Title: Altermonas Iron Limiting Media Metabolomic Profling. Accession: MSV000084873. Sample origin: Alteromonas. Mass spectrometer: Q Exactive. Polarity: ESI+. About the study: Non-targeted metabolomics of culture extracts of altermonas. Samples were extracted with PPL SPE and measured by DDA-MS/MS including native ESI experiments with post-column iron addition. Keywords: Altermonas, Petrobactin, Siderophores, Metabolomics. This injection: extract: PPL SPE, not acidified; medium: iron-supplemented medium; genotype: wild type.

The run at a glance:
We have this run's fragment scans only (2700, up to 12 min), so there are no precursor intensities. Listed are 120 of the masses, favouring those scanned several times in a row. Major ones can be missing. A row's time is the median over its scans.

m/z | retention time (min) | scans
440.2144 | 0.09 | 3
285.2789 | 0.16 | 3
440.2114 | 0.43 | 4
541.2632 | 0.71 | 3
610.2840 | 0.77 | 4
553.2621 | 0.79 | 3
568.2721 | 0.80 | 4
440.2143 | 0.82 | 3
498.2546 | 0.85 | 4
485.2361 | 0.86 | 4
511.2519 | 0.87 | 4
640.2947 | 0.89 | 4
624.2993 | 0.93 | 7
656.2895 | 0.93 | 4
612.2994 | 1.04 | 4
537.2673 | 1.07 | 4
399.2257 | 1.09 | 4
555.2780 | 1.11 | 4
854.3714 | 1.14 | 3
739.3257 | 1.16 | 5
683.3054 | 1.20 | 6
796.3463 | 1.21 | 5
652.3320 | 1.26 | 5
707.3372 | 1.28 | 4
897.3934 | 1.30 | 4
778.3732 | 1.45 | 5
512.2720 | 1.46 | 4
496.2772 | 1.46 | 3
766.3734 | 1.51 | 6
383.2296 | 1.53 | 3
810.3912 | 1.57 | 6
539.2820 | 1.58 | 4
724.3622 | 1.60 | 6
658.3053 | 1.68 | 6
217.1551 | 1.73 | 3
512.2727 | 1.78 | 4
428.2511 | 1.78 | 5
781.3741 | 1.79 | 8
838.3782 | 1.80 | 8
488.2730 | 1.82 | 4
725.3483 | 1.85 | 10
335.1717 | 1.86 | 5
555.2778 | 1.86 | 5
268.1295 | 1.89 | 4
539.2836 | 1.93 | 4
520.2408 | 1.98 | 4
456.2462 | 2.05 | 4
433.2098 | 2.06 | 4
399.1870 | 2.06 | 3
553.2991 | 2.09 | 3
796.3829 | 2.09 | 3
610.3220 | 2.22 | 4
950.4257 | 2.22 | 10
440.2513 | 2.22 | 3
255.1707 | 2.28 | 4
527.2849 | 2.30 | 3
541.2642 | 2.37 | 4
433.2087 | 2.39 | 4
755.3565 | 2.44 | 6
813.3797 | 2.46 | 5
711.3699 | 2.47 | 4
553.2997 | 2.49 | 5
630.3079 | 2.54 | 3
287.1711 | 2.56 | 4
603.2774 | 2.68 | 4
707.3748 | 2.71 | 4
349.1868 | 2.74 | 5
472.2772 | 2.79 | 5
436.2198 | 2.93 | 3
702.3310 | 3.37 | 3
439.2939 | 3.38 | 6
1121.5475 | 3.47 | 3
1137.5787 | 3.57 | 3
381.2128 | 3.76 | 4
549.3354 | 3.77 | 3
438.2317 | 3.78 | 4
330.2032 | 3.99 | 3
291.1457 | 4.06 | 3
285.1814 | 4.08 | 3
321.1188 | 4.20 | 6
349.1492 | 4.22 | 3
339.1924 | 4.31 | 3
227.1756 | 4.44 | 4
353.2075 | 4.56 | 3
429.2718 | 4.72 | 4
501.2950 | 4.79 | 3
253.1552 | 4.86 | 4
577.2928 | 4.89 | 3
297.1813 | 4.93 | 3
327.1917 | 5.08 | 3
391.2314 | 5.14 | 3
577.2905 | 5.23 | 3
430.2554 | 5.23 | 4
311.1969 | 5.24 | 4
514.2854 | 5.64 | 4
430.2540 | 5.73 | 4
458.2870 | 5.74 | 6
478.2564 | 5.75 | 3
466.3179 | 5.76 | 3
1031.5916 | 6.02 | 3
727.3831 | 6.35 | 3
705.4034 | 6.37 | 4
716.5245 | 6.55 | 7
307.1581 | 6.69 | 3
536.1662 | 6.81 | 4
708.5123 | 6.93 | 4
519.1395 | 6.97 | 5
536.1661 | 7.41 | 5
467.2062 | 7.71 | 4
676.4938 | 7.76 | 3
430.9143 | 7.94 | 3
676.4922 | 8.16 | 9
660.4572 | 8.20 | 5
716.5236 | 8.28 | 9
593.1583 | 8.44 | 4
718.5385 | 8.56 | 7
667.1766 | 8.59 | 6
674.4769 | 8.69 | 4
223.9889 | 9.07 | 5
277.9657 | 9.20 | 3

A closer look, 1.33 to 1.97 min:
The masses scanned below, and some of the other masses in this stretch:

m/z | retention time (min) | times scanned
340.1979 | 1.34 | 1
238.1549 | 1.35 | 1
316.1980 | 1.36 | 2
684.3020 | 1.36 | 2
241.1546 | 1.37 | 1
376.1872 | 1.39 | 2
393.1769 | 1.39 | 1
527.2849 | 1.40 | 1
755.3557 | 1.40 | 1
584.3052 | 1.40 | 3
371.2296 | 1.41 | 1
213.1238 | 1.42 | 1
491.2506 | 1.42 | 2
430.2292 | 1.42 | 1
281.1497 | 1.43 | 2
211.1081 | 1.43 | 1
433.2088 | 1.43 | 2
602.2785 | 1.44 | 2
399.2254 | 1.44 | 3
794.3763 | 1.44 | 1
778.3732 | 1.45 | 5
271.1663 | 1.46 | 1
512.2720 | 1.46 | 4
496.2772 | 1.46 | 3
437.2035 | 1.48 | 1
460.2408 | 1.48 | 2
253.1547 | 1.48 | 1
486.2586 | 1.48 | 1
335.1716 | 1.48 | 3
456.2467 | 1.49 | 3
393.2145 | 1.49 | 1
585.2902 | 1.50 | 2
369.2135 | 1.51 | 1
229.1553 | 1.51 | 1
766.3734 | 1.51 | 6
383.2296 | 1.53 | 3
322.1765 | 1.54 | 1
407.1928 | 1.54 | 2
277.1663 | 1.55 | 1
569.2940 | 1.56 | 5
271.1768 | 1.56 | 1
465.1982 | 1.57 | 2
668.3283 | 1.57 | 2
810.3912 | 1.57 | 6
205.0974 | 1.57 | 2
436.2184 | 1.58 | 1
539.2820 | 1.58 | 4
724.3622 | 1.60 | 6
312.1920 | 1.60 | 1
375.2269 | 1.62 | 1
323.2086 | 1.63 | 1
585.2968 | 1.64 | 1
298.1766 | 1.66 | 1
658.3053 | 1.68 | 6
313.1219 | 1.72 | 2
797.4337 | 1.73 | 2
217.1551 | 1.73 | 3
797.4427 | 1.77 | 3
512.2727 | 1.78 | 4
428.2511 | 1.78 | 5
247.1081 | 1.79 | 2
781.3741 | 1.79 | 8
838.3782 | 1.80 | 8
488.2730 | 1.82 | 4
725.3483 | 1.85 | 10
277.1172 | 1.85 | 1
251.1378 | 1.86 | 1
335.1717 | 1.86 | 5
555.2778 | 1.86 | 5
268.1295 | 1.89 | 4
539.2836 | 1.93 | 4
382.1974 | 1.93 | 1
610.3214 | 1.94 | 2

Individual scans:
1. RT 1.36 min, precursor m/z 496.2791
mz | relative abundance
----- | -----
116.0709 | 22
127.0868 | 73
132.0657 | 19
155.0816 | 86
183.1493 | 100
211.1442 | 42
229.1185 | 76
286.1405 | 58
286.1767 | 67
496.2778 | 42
Likely formula C23H37N5O7 ([M+H]+, ion C23H38N5O7+).
Fragment ions:
496.2778 = precursor
286.1767 = C13H24N3O4+
286.1405 = C12H20N3O5+
229.1185 = C10H17N2O4+
211.1442 = C11H19N2O2+
183.1493 = C10H19N2O+
155.0816 = C7H11N2O2+
132.0657 = C5H10NO3+
127.0868 = C6H11N2O+
116.0709 = C5H10NO2+
Possible structures for C23H37N5O7 [M+H]+ (probability):
CC(C)CC(NC(=O)C1CCCN1)C(=O)NCC(=O)N1CCCC1C(=O)N1CC(O)CC1C(=O)O (in silico), p=0.08
CCC(C)C(NC(=O)C1CCCN1)C(=O)NCC(=O)N1CCCC1C(=O)N1CC(O)CC1C(=O)O (in silico), p=0.03
not listed, p=0.89

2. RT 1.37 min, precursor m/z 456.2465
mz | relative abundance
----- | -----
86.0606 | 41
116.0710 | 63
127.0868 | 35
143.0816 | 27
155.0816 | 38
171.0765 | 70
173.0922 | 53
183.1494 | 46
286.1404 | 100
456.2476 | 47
Likely formula C20H33N5O7 ([M+H]+, ion C20H34N5O7+). Likely class: Carboxylic acids and derivatives.
Fragment ions:
456.2476 = precursor
286.1404 = C12H20N3O5+
183.1494 = C10H19N2O+
173.0922 = C7H13N2O3+
171.0765 = C7H11N2O3+
155.0816 = C7H11N2O2+
143.0816 = C6H11N2O2+
127.0868 = C6H11N2O+
116.0710 = C5H10NO2+
86.0606 = C4H8NO+

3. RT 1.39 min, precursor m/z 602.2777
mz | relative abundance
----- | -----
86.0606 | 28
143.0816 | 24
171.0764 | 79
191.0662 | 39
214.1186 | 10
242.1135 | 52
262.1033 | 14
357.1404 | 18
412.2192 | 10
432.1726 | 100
Likely formula C24H39N7O11 ([M+H]+, ion C24H40N7O11+).
Fragment ions:
432.1726 = C16H26N5O9+
262.1033 = C9H16N3O6+
242.1135 = C10H16N3O4+
214.1186 = C9H16N3O3+
191.0662 = C6H11N2O5+
171.0764 = C7H11N2O3+
143.0816 = C6H11N2O2+
86.0606 = C4H8NO+

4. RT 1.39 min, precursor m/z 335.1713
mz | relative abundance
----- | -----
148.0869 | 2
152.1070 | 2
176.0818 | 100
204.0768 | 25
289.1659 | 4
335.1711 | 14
Composition C16H23N4O4+; not identified further. Likely class: Carboxylic acids and derivatives.
Fragment ions:
335.1711 = precursor
289.1659 = C15H21N4O2+
204.0768 = C10H10N3O2+
176.0818 = C9H10N3O+

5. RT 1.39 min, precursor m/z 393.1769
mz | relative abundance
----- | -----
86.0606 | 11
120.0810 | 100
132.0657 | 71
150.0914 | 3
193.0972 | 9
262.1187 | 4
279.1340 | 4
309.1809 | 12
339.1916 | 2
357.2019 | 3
Likely formula C18H24N4O6 ([M+H]+, ion C18H25N4O6+). Likely class: Carboxylic acids and derivatives.
Fragment ions:
309.1809 = C16H25N2O4+
279.1340 = C14H19N2O4+
262.1187 = C13H16N3O3+
193.0972 = C10H13N2O2+
132.0657 = C5H10NO3+
120.0810 = C8H10N+
86.0606 = C4H8NO+

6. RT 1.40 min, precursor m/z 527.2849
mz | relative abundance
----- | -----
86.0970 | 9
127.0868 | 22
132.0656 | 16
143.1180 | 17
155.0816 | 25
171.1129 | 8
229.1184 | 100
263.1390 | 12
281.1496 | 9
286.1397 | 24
Likely formula C23H38N6O8 ([M+H]+, ion C23H39N6O8+). Likely class: Polypeptides.
Fragment ions:
286.1397 = C12H20N3O5+
281.1496 = C14H21N2O4+
263.1390 = C14H19N2O3+
229.1184 = C10H17N2O4+
171.1129 = C8H15N2O2+
155.0816 = C7H11N2O2+
143.1180 = C7H15N2O+
132.0656 = C5H10NO3+
127.0868 = C6H11N2O+
86.0970 = C5H12N+
Possible structures for C23H38N6O8 [M+H]+ (probability):
CC(C)CC(NC(=O)CN)C(=O)NC(C)C(=O)NCC(=O)N1CCCC1C(=O)N1C(O)CCC1C(=O)O, p=0.09
CC(C)CC(NC(=O)CN)C(=O)NC(C)C(=O)NCC(=O)N1CCCC1C(=O)N1CC(O)CC1C(=O)O (in silico), p=0.05
not listed, p=0.86

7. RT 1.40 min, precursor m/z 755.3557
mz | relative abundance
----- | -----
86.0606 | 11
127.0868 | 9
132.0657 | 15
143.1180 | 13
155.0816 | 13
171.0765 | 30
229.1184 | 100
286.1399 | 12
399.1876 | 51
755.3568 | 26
Ion C31H55N4O17+; neutral C31H54N4O17, RDBE 7; structure open.
Fragment ions:
755.3568 = precursor
286.1399 = C12H20N3O5+
229.1184 = C10H17N2O4+
171.0765 = C7H11N2O3+
155.0816 = C7H11N2O2+
143.1180 = C7H15N2O+
132.0657 = C5H10NO3+
127.0868 = C6H11N2O+
86.0606 = C4H8NO+

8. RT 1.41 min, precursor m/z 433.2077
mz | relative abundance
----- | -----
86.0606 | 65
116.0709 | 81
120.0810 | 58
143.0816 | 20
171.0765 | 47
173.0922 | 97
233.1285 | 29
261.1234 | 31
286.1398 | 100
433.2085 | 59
Likely formula C21H28N4O6 ([M+H]+, ion C21H29N4O6+). Likely class: Carboxylic acids and derivatives.
Fragment ions:
433.2085 = precursor
286.1398 = C12H20N3O5+
261.1234 = C14H17N2O3+
233.1285 = C13H17N2O2+
173.0922 = C7H13N2O3+
171.0765 = C7H11N2O3+
143.0816 = C6H11N2O2+
120.0810 = C8H10N+
116.0709 = C5H10NO2+
86.0606 = C4H8NO+
Possible structures for C21H28N4O6 [M+H]+ (probability):
NC(Cc1ccccc1)C(=O)N1CC(O)CC1C(=O)NCC(=O)N1CCCC1C(=O)O (in silico), p=0.22
not listed, p=0.78

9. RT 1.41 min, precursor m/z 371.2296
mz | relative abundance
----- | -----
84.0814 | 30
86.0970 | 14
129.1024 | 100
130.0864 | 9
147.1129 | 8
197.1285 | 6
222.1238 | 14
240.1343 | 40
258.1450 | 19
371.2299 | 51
Composition C17H31N4O5+; not identified further.
Fragment ions:
371.2299 = precursor
258.1450 = C11H20N3O4+
240.1343 = C11H18N3O3+
222.1238 = C11H16N3O2+
197.1285 = C10H17N2O2+
147.1129 = C6H15N2O2+
130.0864 = C6H12NO2+
129.1024 = C6H13N2O+
86.0970 = C5H12N+
84.0814 = C5H10N+
Possible structures (probability):
Glu-Lys-Leu, CC(C)CC(NC(=O)C(CCCCN)NC(=O)C(N)CCC(=O)O)C(=O)O as [M+H-H2O]+, p=0.06
CC(C)CC(NC(=O)C(CCCCN)NC(=O)C1CCC(=O)N1)C(=O)O as [M+H]+ (in silico), p=0.04
Glu-Lys-Ile, CCC(C)C(NC(=O)C(CCCCN)NC(=O)C(N)CCC(=O)O)C(=O)O as [M+H-H2O]+, p=0.04
not listed, p=0.86

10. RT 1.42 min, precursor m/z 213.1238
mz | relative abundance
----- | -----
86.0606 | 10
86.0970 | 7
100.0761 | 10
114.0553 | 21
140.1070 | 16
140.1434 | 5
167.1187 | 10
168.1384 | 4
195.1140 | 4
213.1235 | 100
Composition C10H17N2O3+; not identified further.
Fragment ions:
213.1235 = precursor
195.1140 = C10H15N2O2+
167.1187 = C9H15N2O+
140.1070 = C8H14NO+
114.0553 = C5H8NO2+
100.0761 = C5H10NO+
86.0970 = C5H12N+
86.0606 = C4H8NO+

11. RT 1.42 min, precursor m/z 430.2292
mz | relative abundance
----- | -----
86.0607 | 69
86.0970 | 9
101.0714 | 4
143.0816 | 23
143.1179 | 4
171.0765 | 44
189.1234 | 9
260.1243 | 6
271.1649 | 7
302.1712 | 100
Likely formula C18H31N5O7 ([M+H]+, ion C18H32N5O7+). Likely class: Carboxylic acids and derivatives.
Fragment ions:
302.1712 = C13H24N3O5+
271.1649 = C13H23N2O4+
260.1243 = C10H18N3O5+
189.1234 = C8H17N2O3+
171.0765 = C7H11N2O3+
143.0816 = C6H11N2O2+
101.0714 = C4H9N2O+
86.0970 = C5H12N+
86.0607 = C4H8NO+

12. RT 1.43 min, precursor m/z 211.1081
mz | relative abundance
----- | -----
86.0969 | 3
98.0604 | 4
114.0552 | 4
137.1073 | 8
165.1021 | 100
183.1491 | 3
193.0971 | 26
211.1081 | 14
Composition C10H15N2O3+; not identified further. Likely class: Carboxylic acids and derivatives.
Fragment ions:
211.1081 = precursor
193.0971 = C10H13N2O2+
165.1021 = C9H13N2O+
137.1073 = C8H13N2+
114.0552 = C5H8NO2+

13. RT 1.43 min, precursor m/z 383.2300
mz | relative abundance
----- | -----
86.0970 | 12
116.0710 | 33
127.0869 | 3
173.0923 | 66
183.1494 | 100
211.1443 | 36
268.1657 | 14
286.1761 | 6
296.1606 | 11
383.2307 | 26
Composition C18H31N4O5+; not identified further. Likely class: Polypeptides. Possibly formed in the source.
Fragment ions:
383.2307 = precursor
296.1606 = C14H22N3O4+
286.1761 = C13H24N3O4+
268.1657 = C13H22N3O3+
211.1443 = C11H19N2O2+
183.1494 = C10H19N2O+
173.0923 = C7H13N2O3+
116.0710 = C5H10NO2+
86.0970 = C5H12N+

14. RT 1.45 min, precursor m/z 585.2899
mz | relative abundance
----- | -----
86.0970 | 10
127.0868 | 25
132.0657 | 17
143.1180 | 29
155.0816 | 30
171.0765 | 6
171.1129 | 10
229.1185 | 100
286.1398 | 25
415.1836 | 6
Likely formula C25H40N6O10 ([M+H]+, ion C25H41N6O10+). Likely class: Polypeptides.
Fragment ions:
415.1836 = C17H27N4O8+
286.1398 = C12H20N3O5+
229.1185 = C10H17N2O4+
171.1129 = C8H15N2O2+
171.0765 = C7H11N2O3+
155.0816 = C7H11N2O2+
143.1180 = C7H15N2O+
132.0657 = C5H10NO3+
127.0868 = C6H11N2O+
86.0970 = C5H12N+

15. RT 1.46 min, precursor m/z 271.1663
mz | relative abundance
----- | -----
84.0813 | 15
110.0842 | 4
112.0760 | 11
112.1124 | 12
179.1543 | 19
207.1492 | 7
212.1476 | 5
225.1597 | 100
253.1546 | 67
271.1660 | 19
Likely formula C13H22N2O4 ([M+H]+, ion C13H23N2O4+). Likely class: Carboxylic acids and derivatives.
Fragment ions:
271.1660 = precursor
253.1546 = C13H21N2O3+
225.1597 = C12H21N2O2+
207.1492 = C12H19N2O+
179.1543 = C11H19N2+
112.1124 = C7H14N+
112.0760 = C6H10NO+
84.0813 = C5H10N+
Possible structures for C13H22N2O4 [M+H]+ (probability):
CCC(C)C(NC(=O)C1CCCN(C=O)C1)C(=O)O (in silico), p=0.07
3-methyl-2-[(7-oxoazepane-2-carbonyl)amino]pentanoic acid, CCC(C)C(NC(=O)C1CCCCC(=O)N1)C(=O)O, p=0.04
CC(C)CC(NC(=O)C1CCCN(C=O)C1)C(=O)O (in silico), p=0.03
not listed, p=0.86

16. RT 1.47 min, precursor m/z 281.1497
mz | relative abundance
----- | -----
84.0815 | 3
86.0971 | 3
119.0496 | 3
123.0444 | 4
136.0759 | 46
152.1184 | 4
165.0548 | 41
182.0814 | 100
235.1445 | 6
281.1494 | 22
Composition C14H21N2O4+; not identified further. Likely class: Carboxylic acids and derivatives.
Fragment ions:
281.1494 = precursor
235.1445 = C13H19N2O2+
182.0814 = C9H12NO3+
165.0548 = C9H9O3+
136.0759 = C8H10NO+
123.0444 = C7H7O2+

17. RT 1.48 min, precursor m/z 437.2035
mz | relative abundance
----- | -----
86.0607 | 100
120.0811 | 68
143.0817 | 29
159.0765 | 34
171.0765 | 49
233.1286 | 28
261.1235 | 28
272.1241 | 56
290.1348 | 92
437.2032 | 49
Likely formula C20H28N4O7 ([M+H]+, ion C20H29N4O7+). Likely class: Carboxylic acids and derivatives.
Fragment ions:
437.2032 = precursor
290.1348 = C11H20N3O6+
272.1241 = C11H18N3O5+
261.1235 = C14H17N2O3+
233.1286 = C13H17N2O2+
171.0765 = C7H11N2O3+
159.0765 = C6H11N2O3+
143.0817 = C6H11N2O2+
120.0811 = C8H10N+
86.0607 = C4H8NO+

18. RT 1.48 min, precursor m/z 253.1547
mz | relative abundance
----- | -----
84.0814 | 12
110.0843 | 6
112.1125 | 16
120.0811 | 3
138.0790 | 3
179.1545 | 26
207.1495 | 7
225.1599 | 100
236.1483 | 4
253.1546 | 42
Appears at about the same time as scan 15, and the two masses fit one molecule, C13H22N2O4, as [M+H]+ there and [M+H-H2O]+ here. The ion is then C13H21N2O3+.
Fragment ions:
253.1546 = precursor
225.1599 = C12H21N2O2+
207.1495 = C12H19N2O+
179.1545 = C11H19N2+
112.1125 = C7H14N+
84.0814 = C5H10N+

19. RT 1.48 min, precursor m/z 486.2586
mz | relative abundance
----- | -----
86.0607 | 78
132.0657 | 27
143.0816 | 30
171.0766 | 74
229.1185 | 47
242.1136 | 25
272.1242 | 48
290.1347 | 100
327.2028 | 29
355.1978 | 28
Likely formula C21H35N5O8 ([M+H]+, ion C21H36N5O8+).
Fragment ions:
355.1978 = C16H27N4O5+
290.1347 = C11H20N3O6+
272.1242 = C11H18N3O5+
242.1136 = C10H16N3O4+
229.1185 = C10H17N2O4+
171.0766 = C7H11N2O3+
143.0816 = C6H11N2O2+
132.0657 = C5H10NO3+
86.0607 = C4H8NO+

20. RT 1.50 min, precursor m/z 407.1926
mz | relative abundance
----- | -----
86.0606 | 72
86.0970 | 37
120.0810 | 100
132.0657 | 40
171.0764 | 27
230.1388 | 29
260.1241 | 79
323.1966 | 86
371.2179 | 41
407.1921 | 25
Likely formula C19H26N4O6 ([M+H]+, ion C19H27N4O6+).
Fragment ions:
407.1921 = precursor
323.1966 = C17H27N2O4+
260.1241 = C10H18N3O5+
230.1388 = C11H20NO4+
171.0764 = C7H11N2O3+
132.0657 = C5H10NO3+
120.0810 = C8H10N+
86.0970 = C5H12N+
86.0606 = C4H8NO+

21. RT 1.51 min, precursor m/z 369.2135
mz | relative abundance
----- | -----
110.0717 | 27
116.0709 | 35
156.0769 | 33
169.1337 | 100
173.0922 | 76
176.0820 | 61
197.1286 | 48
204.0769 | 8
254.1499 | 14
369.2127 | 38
Tentatively Pro-Val-Gly-Pro, CC(C)C(NC(=O)C1CCCN1)C(=O)NCC(=O)N1CCCC1C(=O)O or a related isomer (C17H28N4O5, [M+H]+). Likely class: Polypeptides.
Fragment ions:
369.2127 = precursor
254.1499 = C12H20N3O3+
197.1286 = C10H17N2O2+
176.0820 = C9H10N3O+
173.0922 = C7H13N2O3+
169.1337 = C9H17N2O+
156.0769 = C6H10N3O2+
116.0709 = C5H10NO2+
110.0717 = C5H8N3+
Possible structures for C17H28N4O5 [M+H]+ (probability):
Pro-Val-Gly-Pro, CC(C)C(NC(=O)C1CCCN1)C(=O)NCC(=O)N1CCCC1C(=O)O, p=0.42
not listed, p=0.58

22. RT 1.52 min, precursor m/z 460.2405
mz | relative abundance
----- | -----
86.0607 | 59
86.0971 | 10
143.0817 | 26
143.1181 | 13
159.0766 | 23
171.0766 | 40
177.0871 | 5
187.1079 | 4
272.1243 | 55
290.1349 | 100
Likely formula C19H33N5O8 ([M+H]+, ion C19H34N5O8+). Likely class: Carboxylic acids and derivatives.
Fragment ions:
290.1349 = C11H20N3O6+
272.1243 = C11H18N3O5+
177.0871 = C6H13N2O4+
171.0766 = C7H11N2O3+
159.0766 = C6H11N2O3+
143.1181 = C7H15N2O+
143.0817 = C6H11N2O2+
86.0971 = C5H12N+
86.0607 = C4H8NO+

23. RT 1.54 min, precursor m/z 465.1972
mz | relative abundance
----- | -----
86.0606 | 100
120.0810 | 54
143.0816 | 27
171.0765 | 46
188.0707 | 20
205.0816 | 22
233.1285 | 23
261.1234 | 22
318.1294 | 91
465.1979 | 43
Likely formula C21H28N4O8 ([M+H]+, ion C21H29N4O8+). Likely class: Carboxylic acids and derivatives.
Fragment ions:
465.1979 = precursor
318.1294 = C12H20N3O7+
261.1234 = C14H17N2O3+
233.1285 = C13H17N2O2+
205.0816 = C7H13N2O5+
188.0707 = C11H10NO2+
171.0765 = C7H11N2O3+
143.0816 = C6H11N2O2+
120.0810 = C8H10N+
86.0606 = C4H8NO+
Possible structures for C21H28N4O8 [M+H]+ (probability):
NC(Cc1ccccc1)C(=O)N1CC(O)CC1C(=O)NCC(=O)NC(CCC(=O)O)C(=O)O (in silico), p=0.21
not listed, p=0.79

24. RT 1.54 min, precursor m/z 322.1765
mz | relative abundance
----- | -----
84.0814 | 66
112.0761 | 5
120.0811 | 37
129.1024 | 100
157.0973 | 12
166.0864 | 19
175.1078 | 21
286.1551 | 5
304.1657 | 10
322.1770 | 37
Likely formula C16H23N3O4 ([M+H]+, ion C16H24N3O4+).
Fragment ions:
322.1770 = precursor
304.1657 = C16H22N3O3+
286.1551 = C16H20N3O2+
175.1078 = C7H15N2O3+
166.0864 = C9H12NO2+
157.0973 = C7H13N2O2+
129.1024 = C6H13N2O+
120.0811 = C8H10N+
112.0761 = C6H10NO+
84.0814 = C5H10N+
Possible structures for C16H23N3O4 [M+H]+ (probability):
NCCCCC(NC=O)C(=O)NC(Cc1ccccc1)C(=O)O (in silico), p=0.12
not listed, p=0.88

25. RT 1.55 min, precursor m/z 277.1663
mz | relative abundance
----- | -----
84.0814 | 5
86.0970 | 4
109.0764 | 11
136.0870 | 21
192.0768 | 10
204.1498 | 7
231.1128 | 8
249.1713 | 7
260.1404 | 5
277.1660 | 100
Formula C14H20N4O2 ([M+H]+), rings plus double bonds: 7. No structure assigned.
Fragment ions:
277.1660 = precursor
260.1404 = C14H18N3O2+
249.1713 = C13H21N4O+
231.1128 = C13H15N2O2+
204.1498 = C12H18N3+
192.0768 = C9H10N3O2+
136.0870 = C7H10N3+
109.0764 = C6H9N2+
86.0970 = C5H12N+
84.0814 = C5H10N+

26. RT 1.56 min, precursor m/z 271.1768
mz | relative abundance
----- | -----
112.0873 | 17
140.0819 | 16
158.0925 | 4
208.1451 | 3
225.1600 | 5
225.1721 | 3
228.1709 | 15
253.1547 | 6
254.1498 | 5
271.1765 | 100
Likely formula C12H22N4O3 ([M+H]+, ion C12H23N4O3+). Likely class: Carboxylic acids and derivatives.
Fragment ions:
271.1765 = precursor
254.1498 = C12H20N3O3+
228.1709 = C11H22N3O2+
225.1721 = C11H21N4O+
208.1451 = C11H18N3O+
158.0925 = C6H12N3O2+
140.0819 = C6H10N3O+
112.0873 = C5H10N3+

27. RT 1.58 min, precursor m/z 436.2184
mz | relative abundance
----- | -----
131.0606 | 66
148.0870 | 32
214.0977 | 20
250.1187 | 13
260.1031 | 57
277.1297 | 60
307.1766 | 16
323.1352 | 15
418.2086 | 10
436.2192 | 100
Likely formula C20H29N5O6 ([M+H]+, ion C20H30N5O6+). Likely class: Carboxylic acids and derivatives.
Fragment ions:
436.2192 = precursor
418.2086 = C20H28N5O5+
323.1352 = C14H19N4O5+
307.1766 = C15H23N4O3+
277.1297 = C13H17N4O3+
260.1031 = C13H14N3O3+
250.1187 = C12H16N3O3+
214.0977 = C12H12N3O+
148.0870 = C8H10N3+
131.0606 = C8H7N2+

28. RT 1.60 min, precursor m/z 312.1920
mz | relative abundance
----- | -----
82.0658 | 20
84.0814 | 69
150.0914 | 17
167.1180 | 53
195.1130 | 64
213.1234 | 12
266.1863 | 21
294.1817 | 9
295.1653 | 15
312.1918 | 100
Composition C15H26N3O4+; not identified further. Likely class: Carboxylic acids and derivatives.
Fragment ions:
312.1918 = precursor
295.1653 = C15H23N2O4+
294.1817 = C15H24N3O3+
266.1863 = C14H24N3O2+
213.1234 = C10H17N2O3+
195.1130 = C10H15N2O2+
167.1180 = C9H15N2O+
150.0914 = C9H12NO+
84.0814 = C5H10N+
82.0658 = C5H8N+

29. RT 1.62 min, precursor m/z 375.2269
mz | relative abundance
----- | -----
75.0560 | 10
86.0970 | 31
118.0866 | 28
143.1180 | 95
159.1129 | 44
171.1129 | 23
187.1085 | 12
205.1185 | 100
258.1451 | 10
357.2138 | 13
Likely formula C16H30N4O6 ([M+H]+, ion C16H31N4O6+).
Fragment ions:
357.2138 = C16H29N4O5+
258.1451 = C11H20N3O4+
205.1185 = C8H17N2O4+
187.1085 = C8H15N2O3+
171.1129 = C8H15N2O2+
159.1129 = C7H15N2O2+
143.1180 = C7H15N2O+
118.0866 = C5H12NO2+
86.0970 = C5H12N+
75.0560 = C2H7N2O+

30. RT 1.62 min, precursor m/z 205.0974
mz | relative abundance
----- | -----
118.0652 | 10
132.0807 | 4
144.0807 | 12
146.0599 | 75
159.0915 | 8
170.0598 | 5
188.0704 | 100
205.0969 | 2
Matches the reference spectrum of Tryptophan. Formula C11H12N2O2, ion [M+H]+, structure NC(Cc1c[nH]c2ccccc12)C(=O)O. Ambiguous: O=C(O)CNCc1c[nH]c2ccccc12 fits too.
Fragment ions:
205.0969 = precursor
188.0704 = C11H10NO2+
170.0598 = C11H8NO+
159.0915 = C10H11N2+
146.0599 = C9H8NO+
144.0807 = C10H10N+
132.0807 = C9H10N+
118.0652 = C8H8N+

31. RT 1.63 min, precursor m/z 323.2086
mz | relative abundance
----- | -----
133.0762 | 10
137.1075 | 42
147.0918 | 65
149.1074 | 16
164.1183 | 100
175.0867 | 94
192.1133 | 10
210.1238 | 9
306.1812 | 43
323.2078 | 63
Likely formula C16H26N4O3 ([M+H]+, ion C16H27N4O3+). Likely class: Carboxylic acids and derivatives.
Fragment ions:
323.2078 = precursor
306.1812 = C16H24N3O3+
210.1238 = C10H16N3O2+
192.1133 = C10H14N3O+
175.0867 = C10H11N2O+
164.1183 = C9H14N3+
149.1074 = C9H13N2+
147.0918 = C9H11N2+
137.1075 = C8H13N2+
133.0762 = C8H9N2+

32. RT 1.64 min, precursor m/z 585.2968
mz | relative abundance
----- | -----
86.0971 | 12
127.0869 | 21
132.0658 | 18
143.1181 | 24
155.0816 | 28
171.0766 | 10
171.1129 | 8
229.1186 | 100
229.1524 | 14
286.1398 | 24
Fragments with one fitting formula: 171.0766 C7H11N2O3+, 143.1181 C7H15N2O+, 132.0658 C5H10NO3+, 127.0869 C6H11N2O+, 86.0971 C5H12N+. No confident formula. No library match.

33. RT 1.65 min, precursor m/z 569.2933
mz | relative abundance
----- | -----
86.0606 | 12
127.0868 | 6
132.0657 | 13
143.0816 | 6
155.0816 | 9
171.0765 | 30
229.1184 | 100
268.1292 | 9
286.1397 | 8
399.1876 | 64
Likely formula C25H40N6O9 ([M+H]+, ion C25H41N6O9+).
Fragment ions:
399.1876 = C17H27N4O7+
286.1397 = C12H20N3O5+
268.1292 = C12H18N3O4+
229.1184 = C10H17N2O4+
171.0765 = C7H11N2O3+
155.0816 = C7H11N2O2+
143.0816 = C6H11N2O2+
132.0657 = C5H10NO3+
127.0868 = C6H11N2O+
86.0606 = C4H8NO+
Possible structures for C25H40N6O9 [M+H]+ (probability):
CC(C)CC(NC(=O)CN)C(=O)N1CC(O)CC1C(=O)NCC(=O)N1CCCC1C(=O)N1CC(O)CC1C(=O)O (in silico), p=0.08
CCC(C)C(NC(=O)CN)C(=O)N1CC(O)CC1C(=O)NCC(=O)N1CCCC1C(=O)N1CC(O)CC1C(=O)O (in silico), p=0.03
not listed, p=0.89

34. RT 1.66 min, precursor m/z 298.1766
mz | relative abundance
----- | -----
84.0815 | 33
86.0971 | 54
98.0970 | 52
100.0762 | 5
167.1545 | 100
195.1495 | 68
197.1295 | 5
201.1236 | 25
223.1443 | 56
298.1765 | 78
Tentative composition C14H24N3O4+.
Fragment ions:
298.1765 = precursor
223.1443 = C12H19N2O2+
201.1236 = C9H17N2O3+
197.1295 = C10H17N2O2+
195.1495 = C11H19N2O+
167.1545 = C10H19N2+
100.0762 = C5H10NO+
98.0970 = C6H12N+
86.0971 = C5H12N+
84.0815 = C5H10N+

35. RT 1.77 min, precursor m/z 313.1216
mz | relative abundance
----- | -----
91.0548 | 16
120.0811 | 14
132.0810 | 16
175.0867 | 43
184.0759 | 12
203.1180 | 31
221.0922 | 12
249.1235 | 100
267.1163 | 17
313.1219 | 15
Likely formula C14H20N2O4S ([M+H]+, ion C14H21N2O4S+).
Fragment ions:
313.1219 = precursor
267.1163 = C13H19N2O2S+
249.1235 = C13H17N2O3+
221.0922 = C11H13N2O3+
203.1180 = C12H15N2O+
184.0759 = C12H10NO+
175.0867 = C10H11N2O+
132.0810 = C9H10N+
120.0811 = C8H10N+
91.0548 = C7H7+
Possible structures for C14H20N2O4S [M+H]+ (probability):
CS(=O)CCC(N)C(=O)NC(Cc1ccccc1)C(=O)O (in silico), p=0.22
not listed, p=0.78

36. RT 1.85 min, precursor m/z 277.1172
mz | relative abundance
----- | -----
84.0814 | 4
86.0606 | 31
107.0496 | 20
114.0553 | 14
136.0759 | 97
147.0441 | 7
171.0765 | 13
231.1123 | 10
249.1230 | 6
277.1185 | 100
Composition C14H17N2O4+; not identified further. Likely class: Carboxylic acids and derivatives. Possibly formed in the source.
Fragment ions:
277.1185 = precursor
249.1230 = C13H17N2O3+
231.1123 = C13H15N2O2+
171.0765 = C7H11N2O3+
147.0441 = C9H7O2+
136.0759 = C8H10NO+
114.0553 = C5H8NO2+
107.0496 = C7H7O+
86.0606 = C4H8NO+

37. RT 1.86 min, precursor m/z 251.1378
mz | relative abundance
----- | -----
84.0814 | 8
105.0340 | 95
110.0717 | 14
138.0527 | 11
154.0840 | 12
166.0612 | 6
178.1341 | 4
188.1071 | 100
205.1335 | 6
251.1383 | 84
[M+H]+ of C13H18N2O3, probably 2-amino-6-(phenylformamido)hexanoic acid, NC(CCCCNC(=O)c1ccccc1)C(=O)O. Likely class: Carboxylic acids and derivatives.
Fragment ions:
251.1383 = precursor
205.1335 = C12H17N2O+
188.1071 = C12H14NO+
105.0340 = C7H5O+ benzoyl
84.0814 = C5H10N+
Possible structures for C13H18N2O3 [M+H]+ (probability):
2-amino-6-(phenylformamido)hexanoic acid, NC(CCCCNC(=O)c1ccccc1)C(=O)O, p=0.74
not listed, p=0.26

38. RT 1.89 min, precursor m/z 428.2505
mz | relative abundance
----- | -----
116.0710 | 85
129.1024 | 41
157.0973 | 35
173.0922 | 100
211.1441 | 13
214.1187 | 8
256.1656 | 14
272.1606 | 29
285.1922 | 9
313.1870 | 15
Likely formula C19H33N5O6 ([M+H]+, ion C19H34N5O6+). Likely class: Polypeptides.
Fragment ions:
313.1870 = C14H25N4O4+
285.1922 = C13H25N4O3+
272.1606 = C12H22N3O4+
256.1656 = C12H22N3O3+
214.1187 = C9H16N3O3+
211.1441 = C11H19N2O2+
173.0922 = C7H13N2O3+
157.0973 = C7H13N2O2+
129.1024 = C6H13N2O+
116.0710 = C5H10NO2+
Possible structures for C19H33N5O6 [M+H]+ (probability):
CC(C)C(NC(=O)CN)C(=O)NC(C(=O)NCC(=O)N1CCCC1C(=O)O)C(C)C (in silico), p=0.13
CC(C)C(N)C(=O)NCC(=O)NC(C(=O)NCC(=O)N1CCCC1C(=O)O)C(C)C (in silico), p=0.08
not listed, p=0.79

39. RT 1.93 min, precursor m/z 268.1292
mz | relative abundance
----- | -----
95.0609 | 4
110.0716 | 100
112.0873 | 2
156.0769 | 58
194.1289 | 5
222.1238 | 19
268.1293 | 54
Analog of C4:0 N-Acyl Histidine (CCCC(=O)NC(Cc1c[nH]cn1)C(=O)O); mass difference +42.0106, +C2H2O. Ion C12H18N3O4+, neutral C12H17N3O4.
Fragment ions:
268.1293 = precursor
222.1238 = C11H16N3O2+
156.0769 = C6H10N3O2+
112.0873 = C5H10N3+
110.0716 = C5H8N3+
95.0609 = C5H7N2+

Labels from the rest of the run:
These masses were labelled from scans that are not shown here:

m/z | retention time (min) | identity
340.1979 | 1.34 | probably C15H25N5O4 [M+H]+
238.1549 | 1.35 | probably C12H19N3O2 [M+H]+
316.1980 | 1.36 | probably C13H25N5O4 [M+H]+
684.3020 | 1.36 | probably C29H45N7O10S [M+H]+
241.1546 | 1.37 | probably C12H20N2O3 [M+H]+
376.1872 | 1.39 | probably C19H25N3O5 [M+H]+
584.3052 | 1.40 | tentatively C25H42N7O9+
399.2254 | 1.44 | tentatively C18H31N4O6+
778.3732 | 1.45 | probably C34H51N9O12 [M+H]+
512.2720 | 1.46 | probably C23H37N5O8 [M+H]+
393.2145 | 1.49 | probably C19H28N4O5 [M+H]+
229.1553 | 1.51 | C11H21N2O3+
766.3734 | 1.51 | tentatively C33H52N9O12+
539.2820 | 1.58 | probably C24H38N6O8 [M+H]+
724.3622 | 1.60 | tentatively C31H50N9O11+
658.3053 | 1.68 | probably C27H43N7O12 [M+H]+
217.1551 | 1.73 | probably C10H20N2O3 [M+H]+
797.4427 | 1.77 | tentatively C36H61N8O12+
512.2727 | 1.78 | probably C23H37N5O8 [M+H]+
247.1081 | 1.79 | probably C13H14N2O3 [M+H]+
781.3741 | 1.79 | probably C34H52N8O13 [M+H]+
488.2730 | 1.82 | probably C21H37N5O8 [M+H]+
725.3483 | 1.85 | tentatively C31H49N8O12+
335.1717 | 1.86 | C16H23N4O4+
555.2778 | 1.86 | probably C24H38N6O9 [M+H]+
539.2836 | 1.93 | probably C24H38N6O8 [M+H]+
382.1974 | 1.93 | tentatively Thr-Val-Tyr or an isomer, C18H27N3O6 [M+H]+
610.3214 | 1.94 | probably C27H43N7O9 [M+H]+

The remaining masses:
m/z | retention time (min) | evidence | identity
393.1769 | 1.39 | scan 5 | probably C18H24N4O6 [M+H]+
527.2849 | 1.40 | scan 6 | probably C23H38N6O8 [M+H]+
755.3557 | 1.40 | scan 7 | C31H55N4O17+
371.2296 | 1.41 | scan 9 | C17H31N4O5+
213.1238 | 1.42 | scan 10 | C10H17N2O3+
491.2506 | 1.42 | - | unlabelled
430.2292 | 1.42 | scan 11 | probably C18H31N5O7 [M+H]+
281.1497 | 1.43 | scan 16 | C14H21N2O4+
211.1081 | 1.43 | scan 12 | C10H15N2O3+
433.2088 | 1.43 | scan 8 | probably C21H28N4O6 [M+H]+
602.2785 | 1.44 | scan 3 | probably C24H39N7O11 [M+H]+
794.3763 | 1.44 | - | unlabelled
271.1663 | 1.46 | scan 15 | probably C13H22N2O4 [M+H]+
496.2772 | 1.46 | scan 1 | probably C23H37N5O7 [M+H]+
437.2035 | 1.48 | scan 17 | probably C20H28N4O7 [M+H]+
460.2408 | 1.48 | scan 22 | probably C19H33N5O8 [M+H]+
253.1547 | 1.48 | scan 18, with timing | probably [M+H-H2O]+ of the molecule that gives 271.1663 (C13H22N2O4)
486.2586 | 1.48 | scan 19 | probably C21H35N5O8 [M+H]+
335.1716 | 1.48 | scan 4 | C16H23N4O4+
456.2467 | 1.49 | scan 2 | probably C20H33N5O7 [M+H]+
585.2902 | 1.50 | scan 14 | probably C25H40N6O10 [M+H]+
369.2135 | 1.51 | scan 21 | tentatively Pro-Val-Gly-Pro or an isomer, C17H28N4O5 [M+H]+
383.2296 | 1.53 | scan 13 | C18H31N4O5+
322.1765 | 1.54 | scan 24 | probably C16H23N3O4 [M+H]+
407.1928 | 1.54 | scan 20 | probably C19H26N4O6 [M+H]+
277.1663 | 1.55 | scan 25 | probably C14H20N4O2 [M+H]+
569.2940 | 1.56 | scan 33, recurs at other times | probably C25H40N6O9 [M+H]+ (perhaps background, or a peak's tail)
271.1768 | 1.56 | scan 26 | probably C12H22N4O3 [M+H]+
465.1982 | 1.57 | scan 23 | probably C21H28N4O8 [M+H]+
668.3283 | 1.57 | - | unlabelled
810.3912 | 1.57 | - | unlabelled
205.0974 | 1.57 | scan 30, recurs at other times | putatively Tryptophan or an isomer, C11H12N2O2 [M+H]+ (perhaps background, or a peak's tail)
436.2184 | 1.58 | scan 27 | probably C20H29N5O6 [M+H]+
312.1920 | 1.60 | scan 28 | C15H26N3O4+
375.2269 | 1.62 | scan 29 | probably C16H30N4O6 [M+H]+
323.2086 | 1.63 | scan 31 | probably C16H26N4O3 [M+H]+
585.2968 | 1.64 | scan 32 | unlabelled
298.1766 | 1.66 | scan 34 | tentatively C14H24N3O4+
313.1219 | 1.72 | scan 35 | probably C14H20N2O4S [M+H]+
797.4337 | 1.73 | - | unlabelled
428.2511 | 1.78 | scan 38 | probably C19H33N5O6 [M+H]+
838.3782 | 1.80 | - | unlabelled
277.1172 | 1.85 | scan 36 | C14H17N2O4+
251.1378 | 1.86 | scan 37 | likely 2-amino-6-(phenylformamido)hexanoic acid, C13H18N2O3 [M+H]+
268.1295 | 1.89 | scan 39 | C12H18N3O4+

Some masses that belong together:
- At 1.46 min, 2 masses probably come from one molecule, C13H22N2O4: 271.1663 [M+H]+ and 253.1547 [M+H-H2O]+.